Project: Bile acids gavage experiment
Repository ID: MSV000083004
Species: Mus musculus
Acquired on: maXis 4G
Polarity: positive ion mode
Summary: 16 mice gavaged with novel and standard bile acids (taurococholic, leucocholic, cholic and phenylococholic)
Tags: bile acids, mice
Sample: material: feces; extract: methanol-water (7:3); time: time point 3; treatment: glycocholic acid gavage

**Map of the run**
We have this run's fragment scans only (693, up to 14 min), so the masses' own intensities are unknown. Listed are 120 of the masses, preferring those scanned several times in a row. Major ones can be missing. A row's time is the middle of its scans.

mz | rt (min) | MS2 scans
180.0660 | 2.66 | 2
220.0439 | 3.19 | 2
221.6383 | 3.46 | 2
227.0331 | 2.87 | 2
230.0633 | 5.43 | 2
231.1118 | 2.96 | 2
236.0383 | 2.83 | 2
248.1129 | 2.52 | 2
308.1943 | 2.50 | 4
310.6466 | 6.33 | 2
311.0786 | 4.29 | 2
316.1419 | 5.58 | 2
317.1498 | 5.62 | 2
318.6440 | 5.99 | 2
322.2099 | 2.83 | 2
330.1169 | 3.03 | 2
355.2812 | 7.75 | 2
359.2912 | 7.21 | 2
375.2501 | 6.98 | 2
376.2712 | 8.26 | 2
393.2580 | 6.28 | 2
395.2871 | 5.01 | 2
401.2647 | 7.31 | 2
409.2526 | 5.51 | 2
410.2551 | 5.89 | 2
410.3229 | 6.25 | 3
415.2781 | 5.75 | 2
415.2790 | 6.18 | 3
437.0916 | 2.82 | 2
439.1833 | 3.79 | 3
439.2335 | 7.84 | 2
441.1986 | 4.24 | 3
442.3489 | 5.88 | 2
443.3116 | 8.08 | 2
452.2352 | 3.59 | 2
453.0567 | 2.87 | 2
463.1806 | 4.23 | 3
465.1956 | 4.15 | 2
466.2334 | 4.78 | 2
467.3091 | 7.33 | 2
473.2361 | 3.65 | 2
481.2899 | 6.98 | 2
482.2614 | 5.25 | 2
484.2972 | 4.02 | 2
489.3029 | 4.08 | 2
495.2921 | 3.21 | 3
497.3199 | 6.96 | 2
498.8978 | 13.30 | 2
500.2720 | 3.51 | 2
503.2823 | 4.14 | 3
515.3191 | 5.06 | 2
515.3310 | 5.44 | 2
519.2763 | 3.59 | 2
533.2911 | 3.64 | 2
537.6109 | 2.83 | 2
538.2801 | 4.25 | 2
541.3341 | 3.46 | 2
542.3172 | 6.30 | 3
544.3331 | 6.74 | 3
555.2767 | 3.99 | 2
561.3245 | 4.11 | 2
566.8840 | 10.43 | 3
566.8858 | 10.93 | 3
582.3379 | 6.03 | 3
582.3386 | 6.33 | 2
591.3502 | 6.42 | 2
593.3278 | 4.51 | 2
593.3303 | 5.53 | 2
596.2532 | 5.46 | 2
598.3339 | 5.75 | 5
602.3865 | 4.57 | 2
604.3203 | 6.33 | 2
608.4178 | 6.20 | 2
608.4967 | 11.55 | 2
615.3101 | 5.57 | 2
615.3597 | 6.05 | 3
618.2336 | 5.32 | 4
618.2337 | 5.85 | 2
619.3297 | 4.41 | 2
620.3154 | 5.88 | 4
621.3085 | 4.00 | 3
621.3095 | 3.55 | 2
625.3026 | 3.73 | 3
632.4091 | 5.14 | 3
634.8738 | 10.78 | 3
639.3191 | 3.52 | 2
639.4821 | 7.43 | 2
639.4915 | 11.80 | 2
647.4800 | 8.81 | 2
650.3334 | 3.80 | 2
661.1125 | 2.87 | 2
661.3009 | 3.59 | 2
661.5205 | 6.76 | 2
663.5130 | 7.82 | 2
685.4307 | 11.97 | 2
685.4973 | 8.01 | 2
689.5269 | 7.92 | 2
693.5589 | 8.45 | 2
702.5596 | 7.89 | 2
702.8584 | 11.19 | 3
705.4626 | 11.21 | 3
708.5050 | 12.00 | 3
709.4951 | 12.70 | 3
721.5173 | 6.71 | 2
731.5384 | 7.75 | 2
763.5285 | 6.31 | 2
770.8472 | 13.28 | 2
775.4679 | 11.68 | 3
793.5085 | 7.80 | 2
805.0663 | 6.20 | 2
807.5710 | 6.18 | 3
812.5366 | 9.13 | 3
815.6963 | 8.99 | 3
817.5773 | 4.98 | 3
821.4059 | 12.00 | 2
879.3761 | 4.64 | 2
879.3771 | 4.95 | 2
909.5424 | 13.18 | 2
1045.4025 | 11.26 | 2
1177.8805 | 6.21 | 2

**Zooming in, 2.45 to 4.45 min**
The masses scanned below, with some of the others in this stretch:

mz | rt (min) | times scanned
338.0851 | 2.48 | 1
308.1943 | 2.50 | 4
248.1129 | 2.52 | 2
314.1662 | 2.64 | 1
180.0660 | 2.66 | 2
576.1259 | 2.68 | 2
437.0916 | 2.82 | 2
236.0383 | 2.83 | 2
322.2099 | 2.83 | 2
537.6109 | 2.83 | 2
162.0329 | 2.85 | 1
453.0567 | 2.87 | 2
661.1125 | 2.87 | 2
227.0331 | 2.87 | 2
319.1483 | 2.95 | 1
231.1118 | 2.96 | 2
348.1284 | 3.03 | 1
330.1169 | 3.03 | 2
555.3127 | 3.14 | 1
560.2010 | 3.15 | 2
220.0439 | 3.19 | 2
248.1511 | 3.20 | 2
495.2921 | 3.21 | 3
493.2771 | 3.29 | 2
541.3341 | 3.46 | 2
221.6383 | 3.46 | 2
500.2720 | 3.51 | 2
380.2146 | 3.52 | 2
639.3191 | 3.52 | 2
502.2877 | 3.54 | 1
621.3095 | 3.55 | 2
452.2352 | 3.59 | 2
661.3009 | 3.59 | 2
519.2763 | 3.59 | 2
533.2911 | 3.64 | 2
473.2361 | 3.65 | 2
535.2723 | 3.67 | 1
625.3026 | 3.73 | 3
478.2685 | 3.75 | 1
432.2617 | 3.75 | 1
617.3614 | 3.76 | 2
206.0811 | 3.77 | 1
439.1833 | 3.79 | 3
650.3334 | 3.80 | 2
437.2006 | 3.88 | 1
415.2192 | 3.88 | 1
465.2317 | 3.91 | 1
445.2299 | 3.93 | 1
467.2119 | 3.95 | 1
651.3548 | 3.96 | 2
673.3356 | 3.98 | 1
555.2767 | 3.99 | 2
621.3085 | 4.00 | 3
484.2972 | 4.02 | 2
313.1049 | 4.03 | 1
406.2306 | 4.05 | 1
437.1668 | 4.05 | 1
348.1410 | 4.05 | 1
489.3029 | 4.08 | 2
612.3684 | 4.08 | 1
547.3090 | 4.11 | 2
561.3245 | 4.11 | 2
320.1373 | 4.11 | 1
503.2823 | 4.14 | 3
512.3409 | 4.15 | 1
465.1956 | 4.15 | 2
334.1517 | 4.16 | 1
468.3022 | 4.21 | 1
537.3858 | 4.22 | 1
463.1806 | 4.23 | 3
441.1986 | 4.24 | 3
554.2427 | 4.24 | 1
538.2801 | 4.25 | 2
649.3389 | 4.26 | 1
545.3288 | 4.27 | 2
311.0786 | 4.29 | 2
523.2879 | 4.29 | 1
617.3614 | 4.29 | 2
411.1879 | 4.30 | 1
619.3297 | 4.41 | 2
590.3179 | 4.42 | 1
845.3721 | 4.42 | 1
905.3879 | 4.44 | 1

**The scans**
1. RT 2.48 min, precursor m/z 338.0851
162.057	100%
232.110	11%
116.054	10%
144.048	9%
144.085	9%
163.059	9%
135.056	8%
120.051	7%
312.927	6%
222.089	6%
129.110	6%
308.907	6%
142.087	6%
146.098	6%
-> Mass differences fit C6H8O6 to 162.057. Fragments with one fitting formula: 142.087 C7H12NO2+.

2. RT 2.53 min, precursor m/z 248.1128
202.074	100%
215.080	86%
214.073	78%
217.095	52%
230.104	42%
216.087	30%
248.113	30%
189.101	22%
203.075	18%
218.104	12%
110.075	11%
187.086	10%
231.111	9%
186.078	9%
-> Tentative composition C11H14N5O2+.
Peak assignments:
  248.113 = C11H14N5O2+ precursor
  230.104 = C11H12N5O+ loss of H2O
  218.104 = C10H12N5O+ loss of CH2O
  217.095 = C10H11N5O+•
  215.080 = C10H9N5O+•
  214.073 = C10H8N5O+
  202.074 = C9H8N5O+ loss of C2H6O
  189.101 = C9H11N5+•
  186.078 = C9H8N5+ loss of C2H6O2
Candidates for C11H13N5O2 [M+H]+, with the chance of each:
  CC(CO)c1cn2c3nc[nH]c3c(=O)n(C)c2n1 (in silico): 15%
  none of these: 85%

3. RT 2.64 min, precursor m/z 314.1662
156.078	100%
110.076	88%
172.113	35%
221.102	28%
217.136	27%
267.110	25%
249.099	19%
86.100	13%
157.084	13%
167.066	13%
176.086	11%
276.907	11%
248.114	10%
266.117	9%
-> Fragments with one fitting formula: 172.113 C12H14N+.

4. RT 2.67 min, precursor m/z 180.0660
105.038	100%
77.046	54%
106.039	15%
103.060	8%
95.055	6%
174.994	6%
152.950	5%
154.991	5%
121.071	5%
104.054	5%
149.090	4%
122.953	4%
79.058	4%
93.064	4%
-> Tentative composition C9H10NO3+. A better scan would help confirm this. Much of the strong signal is not assigned to this ion.

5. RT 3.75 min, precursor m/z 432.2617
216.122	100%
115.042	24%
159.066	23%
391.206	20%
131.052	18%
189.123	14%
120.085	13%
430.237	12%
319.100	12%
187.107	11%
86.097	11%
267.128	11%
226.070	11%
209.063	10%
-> Fragments with one fitting formula: 86.097 C5H12N+.

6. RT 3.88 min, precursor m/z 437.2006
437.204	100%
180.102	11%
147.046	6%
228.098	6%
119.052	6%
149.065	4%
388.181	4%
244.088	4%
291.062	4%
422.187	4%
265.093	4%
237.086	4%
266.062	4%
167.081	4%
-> The ion is C23H30N2NaO5+. This ion alone may not settle the call.

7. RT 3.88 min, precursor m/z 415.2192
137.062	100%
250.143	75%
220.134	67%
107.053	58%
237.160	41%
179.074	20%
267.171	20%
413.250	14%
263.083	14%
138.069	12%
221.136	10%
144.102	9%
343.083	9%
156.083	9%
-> Ion C23H31N2O5+, likely [M+H]+ of C23H30N2O5; structure open. Likely class: Phenols.
Peak assignments:
  267.171 = C14H23N2O3+
  250.143 = C14H20NO3+
  237.160 = C13H21N2O2+
  220.134 = C13H18NO2+
  179.074 = C13H9N+•
  144.102 = C7H14NO2+
Candidates for C23H30N2O5 [M+H]+, with the chance of each:
  COc1cc(CCC(=O)NCCCCNC(=O)CCc2ccc(O)cc2)ccc1O (in silico): 22%
  none of these: 78%

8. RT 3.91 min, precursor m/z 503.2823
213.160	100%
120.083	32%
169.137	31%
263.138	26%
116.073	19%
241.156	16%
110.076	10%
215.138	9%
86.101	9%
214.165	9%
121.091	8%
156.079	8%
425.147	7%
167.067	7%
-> Tentative composition C26H39N4O6+.
Peak assignments:
  263.138 = C14H19N2O3+
  241.156 = C12H21N2O3+
  215.138 = C10H19N2O3+
  213.160 = C11H21N2O2+
  167.067 = C4H11N2O5+
Candidates for C26H38N4O6 [M+H]+, with the chance of each:
  Probestin, CC(C)CC(NC(=O)C(O)C(N)Cc1ccccc1)C(=O)N1CCCC1C(=O)N1CCCC1C(=O)O: 10%
  none of these: 90%

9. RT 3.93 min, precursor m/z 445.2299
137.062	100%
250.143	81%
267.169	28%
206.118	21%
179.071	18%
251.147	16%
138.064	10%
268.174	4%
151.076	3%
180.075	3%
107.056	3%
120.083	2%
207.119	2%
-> Ion C24H33N2O6+, likely [M+H]+ of C24H32N2O6; structure open. Likely class: Phenols.
Peak assignments:
  267.169 = C14H23N2O3+
  250.143 = C14H20NO3+
  206.118 = C12H16NO2+
  179.071 = C10H11O3+
Candidates for C24H32N2O6 [M+H]+, with the chance of each:
  JBIR-94, COc1cc(CCC(=O)NCCCCNC(=O)CCc2ccc(O)c(OC)c2)ccc1O: 49%
  none of these: 51%

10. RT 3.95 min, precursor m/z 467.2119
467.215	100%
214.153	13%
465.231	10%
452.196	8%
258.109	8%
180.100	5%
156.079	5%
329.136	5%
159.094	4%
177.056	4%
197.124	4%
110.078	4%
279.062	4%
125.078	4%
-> Appears at about the same time as scan 9, and the two masses fit one molecule, C24H32N2O6, as [M+H]+ there and [M+Na]+ here. The ion is then C24H32N2NaO6+.
Peak assignments:
  467.215 = C24H32N2NaO6+ precursor
  452.196 = C23H29N2NaO6+•
  329.136 = C17H22NaO5+
  258.109 = C13H17NNaO3+
  180.100 = C8H15NNaO2+
  156.079 = C9H11NNa+

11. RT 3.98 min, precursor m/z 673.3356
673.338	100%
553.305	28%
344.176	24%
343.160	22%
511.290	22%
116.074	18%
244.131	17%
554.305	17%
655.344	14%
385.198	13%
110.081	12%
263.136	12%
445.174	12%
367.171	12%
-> Ion C32H50N4NaO10+, likely [M+Na]+ of C32H50N4O10; structure open. This ion alone may not settle the call.
Peak assignments:
  673.338 = C32H50N4NaO10+ precursor
  511.290 = C26H40N4NaO5+
  445.174 = C21H25N4O7+

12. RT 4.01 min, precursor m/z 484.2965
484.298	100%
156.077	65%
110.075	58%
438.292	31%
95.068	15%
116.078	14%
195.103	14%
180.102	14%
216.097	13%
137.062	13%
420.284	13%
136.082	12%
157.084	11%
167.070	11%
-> Mass differences fit CH2O2 to 438.292, CH2O2 + H2O to 420.284.

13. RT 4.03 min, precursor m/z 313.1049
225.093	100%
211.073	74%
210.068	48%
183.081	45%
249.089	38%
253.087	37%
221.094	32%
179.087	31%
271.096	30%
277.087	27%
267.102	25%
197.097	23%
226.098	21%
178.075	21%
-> Ion C18H17O5+, likely [M+H]+ of C18H16O5; structure open.
Peak assignments:
  277.087 = C18H13O3+ loss of 2 H2O
  271.096 = C16H15O4+ loss of C2H2O
  267.102 = C17H15O3+ loss of CH2O2
  253.087 = C16H13O3+ loss of C2H4O2
  225.093 = C15H13O2+ loss of C3H4O3
  210.068 = C14H10O2+•
  197.097 = C14H13O+
  183.081 = C13H11O+
  179.087 = C14H11+
Candidates for C18H16O5 [M+H]+, with the chance of each:
  Phaeochromycin A, CCCc1cc(O)c2c(O)cccc2c1-c1cc(O)cc(=O)o1: 14%
  3-[6-(2-carboxyethyl)dibenzofuran-4-yl]propanoic acid, O=C(O)CCc1cccc2c1oc1c(CCC(=O)O)cccc12: 4%
  none of these: 82%

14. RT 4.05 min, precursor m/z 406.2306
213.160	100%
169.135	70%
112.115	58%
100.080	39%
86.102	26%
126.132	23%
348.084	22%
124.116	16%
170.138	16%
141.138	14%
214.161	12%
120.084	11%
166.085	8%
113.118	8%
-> Tentative composition C21H32N3O5+. A better scan would help confirm this. Much of the strong signal is not assigned to this ion.

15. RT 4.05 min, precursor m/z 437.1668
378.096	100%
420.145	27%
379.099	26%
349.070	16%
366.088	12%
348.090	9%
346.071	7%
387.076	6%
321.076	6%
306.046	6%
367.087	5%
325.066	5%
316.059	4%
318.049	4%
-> Mass differences fit NH3 to 420.145, C3H9N to 378.096.

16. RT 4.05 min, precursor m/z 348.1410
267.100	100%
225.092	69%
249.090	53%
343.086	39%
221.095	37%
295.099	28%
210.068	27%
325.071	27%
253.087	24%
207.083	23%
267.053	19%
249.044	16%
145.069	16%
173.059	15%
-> The ion is C18H22NO6+. A better scan would help confirm this.
Peak assignments:
  295.099 = C18H15O4+ loss of 2 H2O + NH3
  267.100 = C17H15O3+
  253.087 = C16H13O3+
  249.090 = C17H13O2+
  225.092 = C15H13O2+
  221.095 = C16H13O+
  210.068 = C14H10O2+•
  173.059 = C11H9O2+

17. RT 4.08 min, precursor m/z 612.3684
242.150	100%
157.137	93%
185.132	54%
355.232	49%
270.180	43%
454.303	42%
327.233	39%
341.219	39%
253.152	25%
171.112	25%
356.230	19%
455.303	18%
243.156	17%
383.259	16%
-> Ion C28H50N7O8+, likely [M+H]+ of C28H49N7O8; structure open. A better scan would help confirm this.
Peak assignments:
  242.150 = C11H20N3O3+
  185.132 = C14H17+
  171.112 = C8H15N2O2+

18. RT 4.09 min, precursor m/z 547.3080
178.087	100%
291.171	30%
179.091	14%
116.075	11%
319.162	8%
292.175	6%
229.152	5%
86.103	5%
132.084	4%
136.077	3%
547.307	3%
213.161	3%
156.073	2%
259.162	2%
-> Ion C28H43N4O7+, likely [M+H]+ of C28H42N4O7; structure open.
Peak assignments:
  547.307 = C28H43N4O7+ precursor
  319.162 = C12H23N4O6+
  291.171 = C16H23N2O3+
  178.087 = C10H12NO2+

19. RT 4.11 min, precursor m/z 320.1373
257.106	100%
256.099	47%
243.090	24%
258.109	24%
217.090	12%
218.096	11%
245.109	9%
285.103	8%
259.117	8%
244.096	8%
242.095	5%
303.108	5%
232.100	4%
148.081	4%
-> Ion C19H18N3O2+, likely [M+H]+ of C19H17N3O2; structure open. Likely class: Indoles and derivatives.
Peak assignments:
  285.103 = C19H13N2O+ loss of H2O + NH3
  257.106 = C18H13N2+ loss of CH5NO2
  256.099 = C18H12N2+•
  245.109 = C17H13N2+ loss of C2H5NO2
  243.090 = C17H11N2+ loss of C2H7NO2
  242.095 = C18H12N+ loss of CH6N2O2
  218.096 = C16H12N+
  217.090 = C16H11N+•
Candidates for C19H17N3O2 [M+H]+, with the chance of each:
  2-amino-3-[2-(1H-indol-3-yl)-1H-indol-3-yl]propanoic acid, NC(Cc1c(-c2c[nH]c3ccccc23)[nH]c2ccccc12)C(=O)O: 17%
  none of these: 83%

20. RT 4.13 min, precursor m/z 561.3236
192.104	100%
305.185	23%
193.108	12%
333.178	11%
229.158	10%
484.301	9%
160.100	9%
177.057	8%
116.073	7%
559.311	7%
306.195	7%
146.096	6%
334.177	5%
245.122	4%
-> Ion C29H45N4O7+, likely [M+H]+ of C29H44N4O7; structure open.

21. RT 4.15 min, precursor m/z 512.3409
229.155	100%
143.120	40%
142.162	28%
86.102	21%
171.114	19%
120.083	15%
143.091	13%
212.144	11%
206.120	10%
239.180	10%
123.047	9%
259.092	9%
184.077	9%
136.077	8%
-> Ion C25H46N5O6+, likely [M+H]+ of C25H45N5O6; structure open. A better scan would help confirm this.
Peak assignments:
  259.092 = C10H15N2O6+
  239.180 = C18H23+
  229.155 = C11H21N2O3+
  212.144 = C15H18N+
  184.077 = C12H10NO+
  171.114 = C8H15N2O2+

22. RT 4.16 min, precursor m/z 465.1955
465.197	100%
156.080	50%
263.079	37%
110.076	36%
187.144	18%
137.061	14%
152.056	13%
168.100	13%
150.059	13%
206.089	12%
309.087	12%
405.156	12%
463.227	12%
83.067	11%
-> Ion C24H30N2NaO6+, likely [M+Na]+ of C24H30N2O6; structure open. Likely class: Cinnamic acids and derivatives. This ion alone may not settle the call.
Peak assignments:
  465.197 = C24H30N2NaO6+ precursor
  405.156 = C22H24NNaO5+•
  263.079 = C14H12N2NaO2+
  187.144 = C9H19N2O2+
  168.100 = C7H15NNaO2+
  156.080 = C11H10N+
  152.056 = C4H10NO5+
  137.061 = C8H9O2+

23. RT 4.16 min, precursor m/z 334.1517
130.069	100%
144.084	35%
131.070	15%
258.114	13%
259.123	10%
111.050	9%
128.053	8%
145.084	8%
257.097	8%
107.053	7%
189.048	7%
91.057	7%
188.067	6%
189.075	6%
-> Ion C20H20N3O2+, likely [M+H]+ of C20H19N3O2; structure open. Much of the strong signal is not assigned to this ion.

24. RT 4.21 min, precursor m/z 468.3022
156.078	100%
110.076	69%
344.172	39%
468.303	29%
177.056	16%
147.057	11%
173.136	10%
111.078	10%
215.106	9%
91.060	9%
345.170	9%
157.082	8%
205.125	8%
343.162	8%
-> Tentative composition C24H42N3O6+. A better scan would help confirm this.

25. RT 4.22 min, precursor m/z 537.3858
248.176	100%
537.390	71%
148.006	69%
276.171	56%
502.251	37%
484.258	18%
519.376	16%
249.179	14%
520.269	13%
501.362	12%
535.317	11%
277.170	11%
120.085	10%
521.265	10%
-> The ion is C30H53N2O6+. A better scan would help confirm this.

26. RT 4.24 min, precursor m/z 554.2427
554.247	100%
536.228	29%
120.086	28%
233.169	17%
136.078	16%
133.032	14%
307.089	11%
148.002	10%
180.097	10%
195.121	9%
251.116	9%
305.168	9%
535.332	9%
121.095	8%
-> Unassigned.

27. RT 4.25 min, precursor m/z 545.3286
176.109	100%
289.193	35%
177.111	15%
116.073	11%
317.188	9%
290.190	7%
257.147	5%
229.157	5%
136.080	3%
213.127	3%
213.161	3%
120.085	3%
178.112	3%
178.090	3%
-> Ion C29H45N4O6+, likely [M+H]+ of C29H44N4O6; structure open. Much of the strong signal is not assigned to this ion.

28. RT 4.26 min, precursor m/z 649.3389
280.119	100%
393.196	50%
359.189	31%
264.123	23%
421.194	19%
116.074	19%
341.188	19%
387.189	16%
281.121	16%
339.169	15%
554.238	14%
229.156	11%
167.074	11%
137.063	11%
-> Ion C32H49N4O10+, likely [M+H]+ of C32H48N4O10; structure open. A better scan would help confirm this.
Peak assignments:
  421.194 = C16H29N4O9+
  393.196 = C15H29N4O8+
  387.189 = C16H27N4O7+
  359.189 = C14H31O10+
  341.188 = C20H25N2O3+
  280.119 = C14H18NO5+
  264.123 = C14H18NO4+
  229.156 = C11H21N2O3+
  167.074 = C12H9N+•

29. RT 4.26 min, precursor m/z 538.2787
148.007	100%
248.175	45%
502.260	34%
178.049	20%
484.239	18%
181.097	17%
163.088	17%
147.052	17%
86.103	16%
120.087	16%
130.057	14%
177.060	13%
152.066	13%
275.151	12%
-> Tentative composition C26H45NNaO7S+. Likely class: Steroids and steroid derivatives.
Peak assignments:
  275.151 = C13H23O6+
  177.060 = C10H11NS+•
  152.066 = C9H12S+•
  148.007 = C4H6NO3S+

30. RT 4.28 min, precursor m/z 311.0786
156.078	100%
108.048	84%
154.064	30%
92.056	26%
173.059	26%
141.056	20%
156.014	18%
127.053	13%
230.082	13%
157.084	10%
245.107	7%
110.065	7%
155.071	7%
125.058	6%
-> [M+H]+ of C12H14N4O4S, probably Sulfadimethoxine, COc1cc(NS(=O)(=O)c2ccc(N)cc2)nc(OC)n1. Likely class: Benzene and substituted derivatives.
Peak assignments:
  155.071 = C8H11O3+
  141.056 = C7H9O3+
  108.048 = C3H10NOS+
Candidates for C12H14N4O4S [M+H]+, with the chance of each:
  Sulfadimethoxine, COc1cc(NS(=O)(=O)c2ccc(N)cc2)nc(OC)n1: 79%
  Sulfadoxine, COc1ncnc(NS(=O)(=O)c2ccc(N)cc2)c1OC: 8%
  sulphamoprine, COc1cc(OC)nc(NS(=O)(=O)c2ccc(N)cc2)n1: 7%
  none of these: 6%

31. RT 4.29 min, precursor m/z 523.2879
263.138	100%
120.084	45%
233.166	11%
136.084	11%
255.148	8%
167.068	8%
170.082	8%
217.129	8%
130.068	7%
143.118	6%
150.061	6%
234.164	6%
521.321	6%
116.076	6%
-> Ion C29H39N4O5+, likely [M+H]+ of C29H38N4O5; structure open. A better scan would help confirm this.
Peak assignments:
  263.138 = C14H19N2O3+
  255.148 = C16H19N2O+
  233.166 = C14H21N2O+
  217.129 = C8H17N4O3+
  170.082 = C8H12NO3+
  167.068 = C4H11N2O5+
  143.118 = C7H15N2O+
Candidates for C29H38N4O5 [M+H]+, with the chance of each:
  CCC(C)C(NC(=O)C(N)Cc1ccccc1)C(=O)N1CCCC1C(=O)NC(Cc1ccccc1)C(=O)O (in silico): 9%
  CC(C)CC(NC(=O)C(N)Cc1ccccc1)C(=O)N1CCCC1C(=O)NC(Cc1ccccc1)C(=O)O (in silico): 8%
  none of these: 83%

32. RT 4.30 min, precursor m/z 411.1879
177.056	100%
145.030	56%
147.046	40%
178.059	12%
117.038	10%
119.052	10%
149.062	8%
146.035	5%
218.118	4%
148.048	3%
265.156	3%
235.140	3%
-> The ion is C23H27N2O5+. A better scan would help confirm this.

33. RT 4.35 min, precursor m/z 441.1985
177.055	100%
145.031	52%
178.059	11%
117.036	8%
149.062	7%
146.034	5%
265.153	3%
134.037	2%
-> [M+H]+ of C24H28N2O6, probably Diferuloyl putrescine, COc1cc(C=CC(=O)NCCCCNC(=O)C=Cc2ccc(O)c(OC)c2)ccc1O. Likely class: Cinnamic acids and derivatives.
Peak assignments:
  177.055 = C10H9O3+ feruloyl acylium
Candidates for C24H28N2O6 [M+H]+, with the chance of each:
  Diferuloyl putrescine, COc1cc(C=CC(=O)NCCCCNC(=O)C=Cc2ccc(O)c(OC)c2)ccc1O: 85%
  none of these: 15%

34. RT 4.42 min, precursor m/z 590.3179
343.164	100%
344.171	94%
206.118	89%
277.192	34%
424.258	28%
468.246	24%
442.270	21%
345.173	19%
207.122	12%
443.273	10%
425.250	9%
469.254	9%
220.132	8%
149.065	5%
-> Tentative composition C34H44N3O6+.
Peak assignments:
  468.246 = C26H34N3O5+
  442.270 = C25H36N3O4+
  425.250 = C30H33O2+
  424.258 = C25H34N3O3+
  344.171 = C19H24N2O4+•
  343.164 = C19H23N2O4+
  277.192 = C16H25N2O2+
  220.132 = C13H18NO2+
  206.118 = C12H16NO2+
Candidates for C34H43N3O6 [M+H]+, with the chance of each:
  O=C(CCc1ccc(O)cc1)NCCCCN(CCCNC(=O)CCc1ccc(O)cc1)C(=O)CCc1ccc(O)cc1 (in silico): 14%
  none of these: 86%

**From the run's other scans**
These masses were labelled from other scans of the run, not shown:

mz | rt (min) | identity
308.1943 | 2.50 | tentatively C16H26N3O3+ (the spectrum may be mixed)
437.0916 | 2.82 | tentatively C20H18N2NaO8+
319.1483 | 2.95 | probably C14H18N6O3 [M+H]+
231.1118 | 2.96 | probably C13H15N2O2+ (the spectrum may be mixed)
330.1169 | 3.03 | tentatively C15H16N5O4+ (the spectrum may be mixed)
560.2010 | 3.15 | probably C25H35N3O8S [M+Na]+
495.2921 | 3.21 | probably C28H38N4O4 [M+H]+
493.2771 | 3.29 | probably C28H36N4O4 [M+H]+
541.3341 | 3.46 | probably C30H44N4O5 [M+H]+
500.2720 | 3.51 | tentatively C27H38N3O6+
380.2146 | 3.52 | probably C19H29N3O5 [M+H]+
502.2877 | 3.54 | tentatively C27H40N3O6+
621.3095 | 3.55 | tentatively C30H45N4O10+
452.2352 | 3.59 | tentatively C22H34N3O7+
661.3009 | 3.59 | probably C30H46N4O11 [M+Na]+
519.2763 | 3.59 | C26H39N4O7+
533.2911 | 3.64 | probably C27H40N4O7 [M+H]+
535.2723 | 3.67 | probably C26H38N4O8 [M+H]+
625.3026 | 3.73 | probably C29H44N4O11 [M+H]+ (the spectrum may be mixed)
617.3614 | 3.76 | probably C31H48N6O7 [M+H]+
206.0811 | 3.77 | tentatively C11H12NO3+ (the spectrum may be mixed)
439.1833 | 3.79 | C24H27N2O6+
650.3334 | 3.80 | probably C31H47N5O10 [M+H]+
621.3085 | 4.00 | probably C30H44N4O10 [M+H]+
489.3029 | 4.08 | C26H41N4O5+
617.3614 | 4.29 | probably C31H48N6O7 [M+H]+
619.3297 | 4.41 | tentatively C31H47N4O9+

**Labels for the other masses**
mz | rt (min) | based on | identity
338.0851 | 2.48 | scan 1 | unknown
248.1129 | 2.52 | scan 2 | tentatively C11H14N5O2+
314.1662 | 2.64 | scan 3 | unknown
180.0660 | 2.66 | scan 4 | tentatively C9H10NO3+ (the spectrum may be mixed)
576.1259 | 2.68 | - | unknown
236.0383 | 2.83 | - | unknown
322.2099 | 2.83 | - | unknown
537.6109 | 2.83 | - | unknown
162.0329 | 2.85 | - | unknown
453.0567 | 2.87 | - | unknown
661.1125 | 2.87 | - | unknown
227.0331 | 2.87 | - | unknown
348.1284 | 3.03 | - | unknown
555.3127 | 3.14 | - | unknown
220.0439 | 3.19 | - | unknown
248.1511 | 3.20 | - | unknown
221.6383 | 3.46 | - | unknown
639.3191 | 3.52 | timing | probably [M+H]+ of the molecule that gives 661.3009 (C30H46N4O11)
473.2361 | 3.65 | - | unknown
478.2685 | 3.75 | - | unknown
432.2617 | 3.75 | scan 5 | unknown
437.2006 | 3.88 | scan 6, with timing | probably [M+Na]+ of the molecule that gives 415.2192 (C23H30N2O5)
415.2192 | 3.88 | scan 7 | probably C23H30N2O5 [M+H]+
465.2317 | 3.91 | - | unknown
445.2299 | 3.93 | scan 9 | probably C24H32N2O6 [M+H]+
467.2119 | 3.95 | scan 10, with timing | probably [M+Na]+ of the molecule that gives 445.2299 (C24H32N2O6)
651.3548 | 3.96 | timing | probably [M+H]+ of the molecule that gives 673.3356 (C32H50N4O10)
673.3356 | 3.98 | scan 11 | probably C32H50N4O10 [M+Na]+
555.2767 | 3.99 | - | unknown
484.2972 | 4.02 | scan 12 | unknown
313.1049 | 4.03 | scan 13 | probably C18H16O5 [M+H]+
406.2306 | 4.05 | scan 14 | tentatively C21H32N3O5+ (the spectrum may be mixed)
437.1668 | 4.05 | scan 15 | unknown
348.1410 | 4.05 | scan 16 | probably C18H22NO6+
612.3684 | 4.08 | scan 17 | probably C28H49N7O8 [M+H]+
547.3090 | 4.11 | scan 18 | probably C28H42N4O7 [M+H]+
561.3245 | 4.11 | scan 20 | probably C29H44N4O7 [M+H]+
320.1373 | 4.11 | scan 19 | probably C19H17N3O2 [M+H]+
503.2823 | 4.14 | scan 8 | tentatively C26H39N4O6+
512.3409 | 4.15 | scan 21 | probably C25H45N5O6 [M+H]+
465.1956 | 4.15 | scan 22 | probably C24H30N2O6 [M+Na]+
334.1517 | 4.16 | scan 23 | probably C20H19N3O2 [M+H]+ (the spectrum may be mixed)
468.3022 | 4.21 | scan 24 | tentatively C24H42N3O6+
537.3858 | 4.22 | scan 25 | probably C30H53N2O6+
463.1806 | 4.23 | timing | probably [M+Na]+ of the molecule that gives 441.1986 (likely Diferuloyl putrescine)
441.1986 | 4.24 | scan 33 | likely Diferuloyl putrescine, C24H28N2O6 [M+H]+
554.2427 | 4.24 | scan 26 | unknown
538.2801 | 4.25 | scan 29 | tentatively C26H45NNaO7S+
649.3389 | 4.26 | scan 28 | probably C32H48N4O10 [M+H]+
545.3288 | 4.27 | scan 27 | probably C29H44N4O6 [M+H]+ (the spectrum may be mixed)
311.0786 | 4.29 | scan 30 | likely Sulfadimethoxine, C12H14N4O4S [M+H]+, often an added standard
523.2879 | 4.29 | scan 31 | probably C29H38N4O5 [M+H]+
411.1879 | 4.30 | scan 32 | probably C23H27N2O5+
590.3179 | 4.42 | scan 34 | tentatively C34H44N3O6+
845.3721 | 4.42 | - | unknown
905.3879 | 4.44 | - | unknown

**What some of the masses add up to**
- At 3.59 min, 2 masses probably come from one molecule, C30H46N4O11: 661.3009 [M+Na]+ and 639.3191 [M+H]+.
- At 3.88 min, 2 masses probably come from one molecule, C23H30N2O5: 415.2192 [M+H]+ and 437.2006 [M+Na]+.
- At 3.93 min, 2 masses probably come from one molecule, C24H32N2O6: 445.2299 [M+H]+ and 467.2119 [M+Na]+.
- At 3.98 min, 2 masses probably come from one molecule, C32H50N4O10: 673.3356 [M+Na]+ and 651.3548 [M+H]+.
- At 4.24 min, 2 masses probably come from one molecule, likely Diferuloyl putrescine (C24H28N2O6): 441.1986 [M+H]+ and 463.1806 [M+Na]+.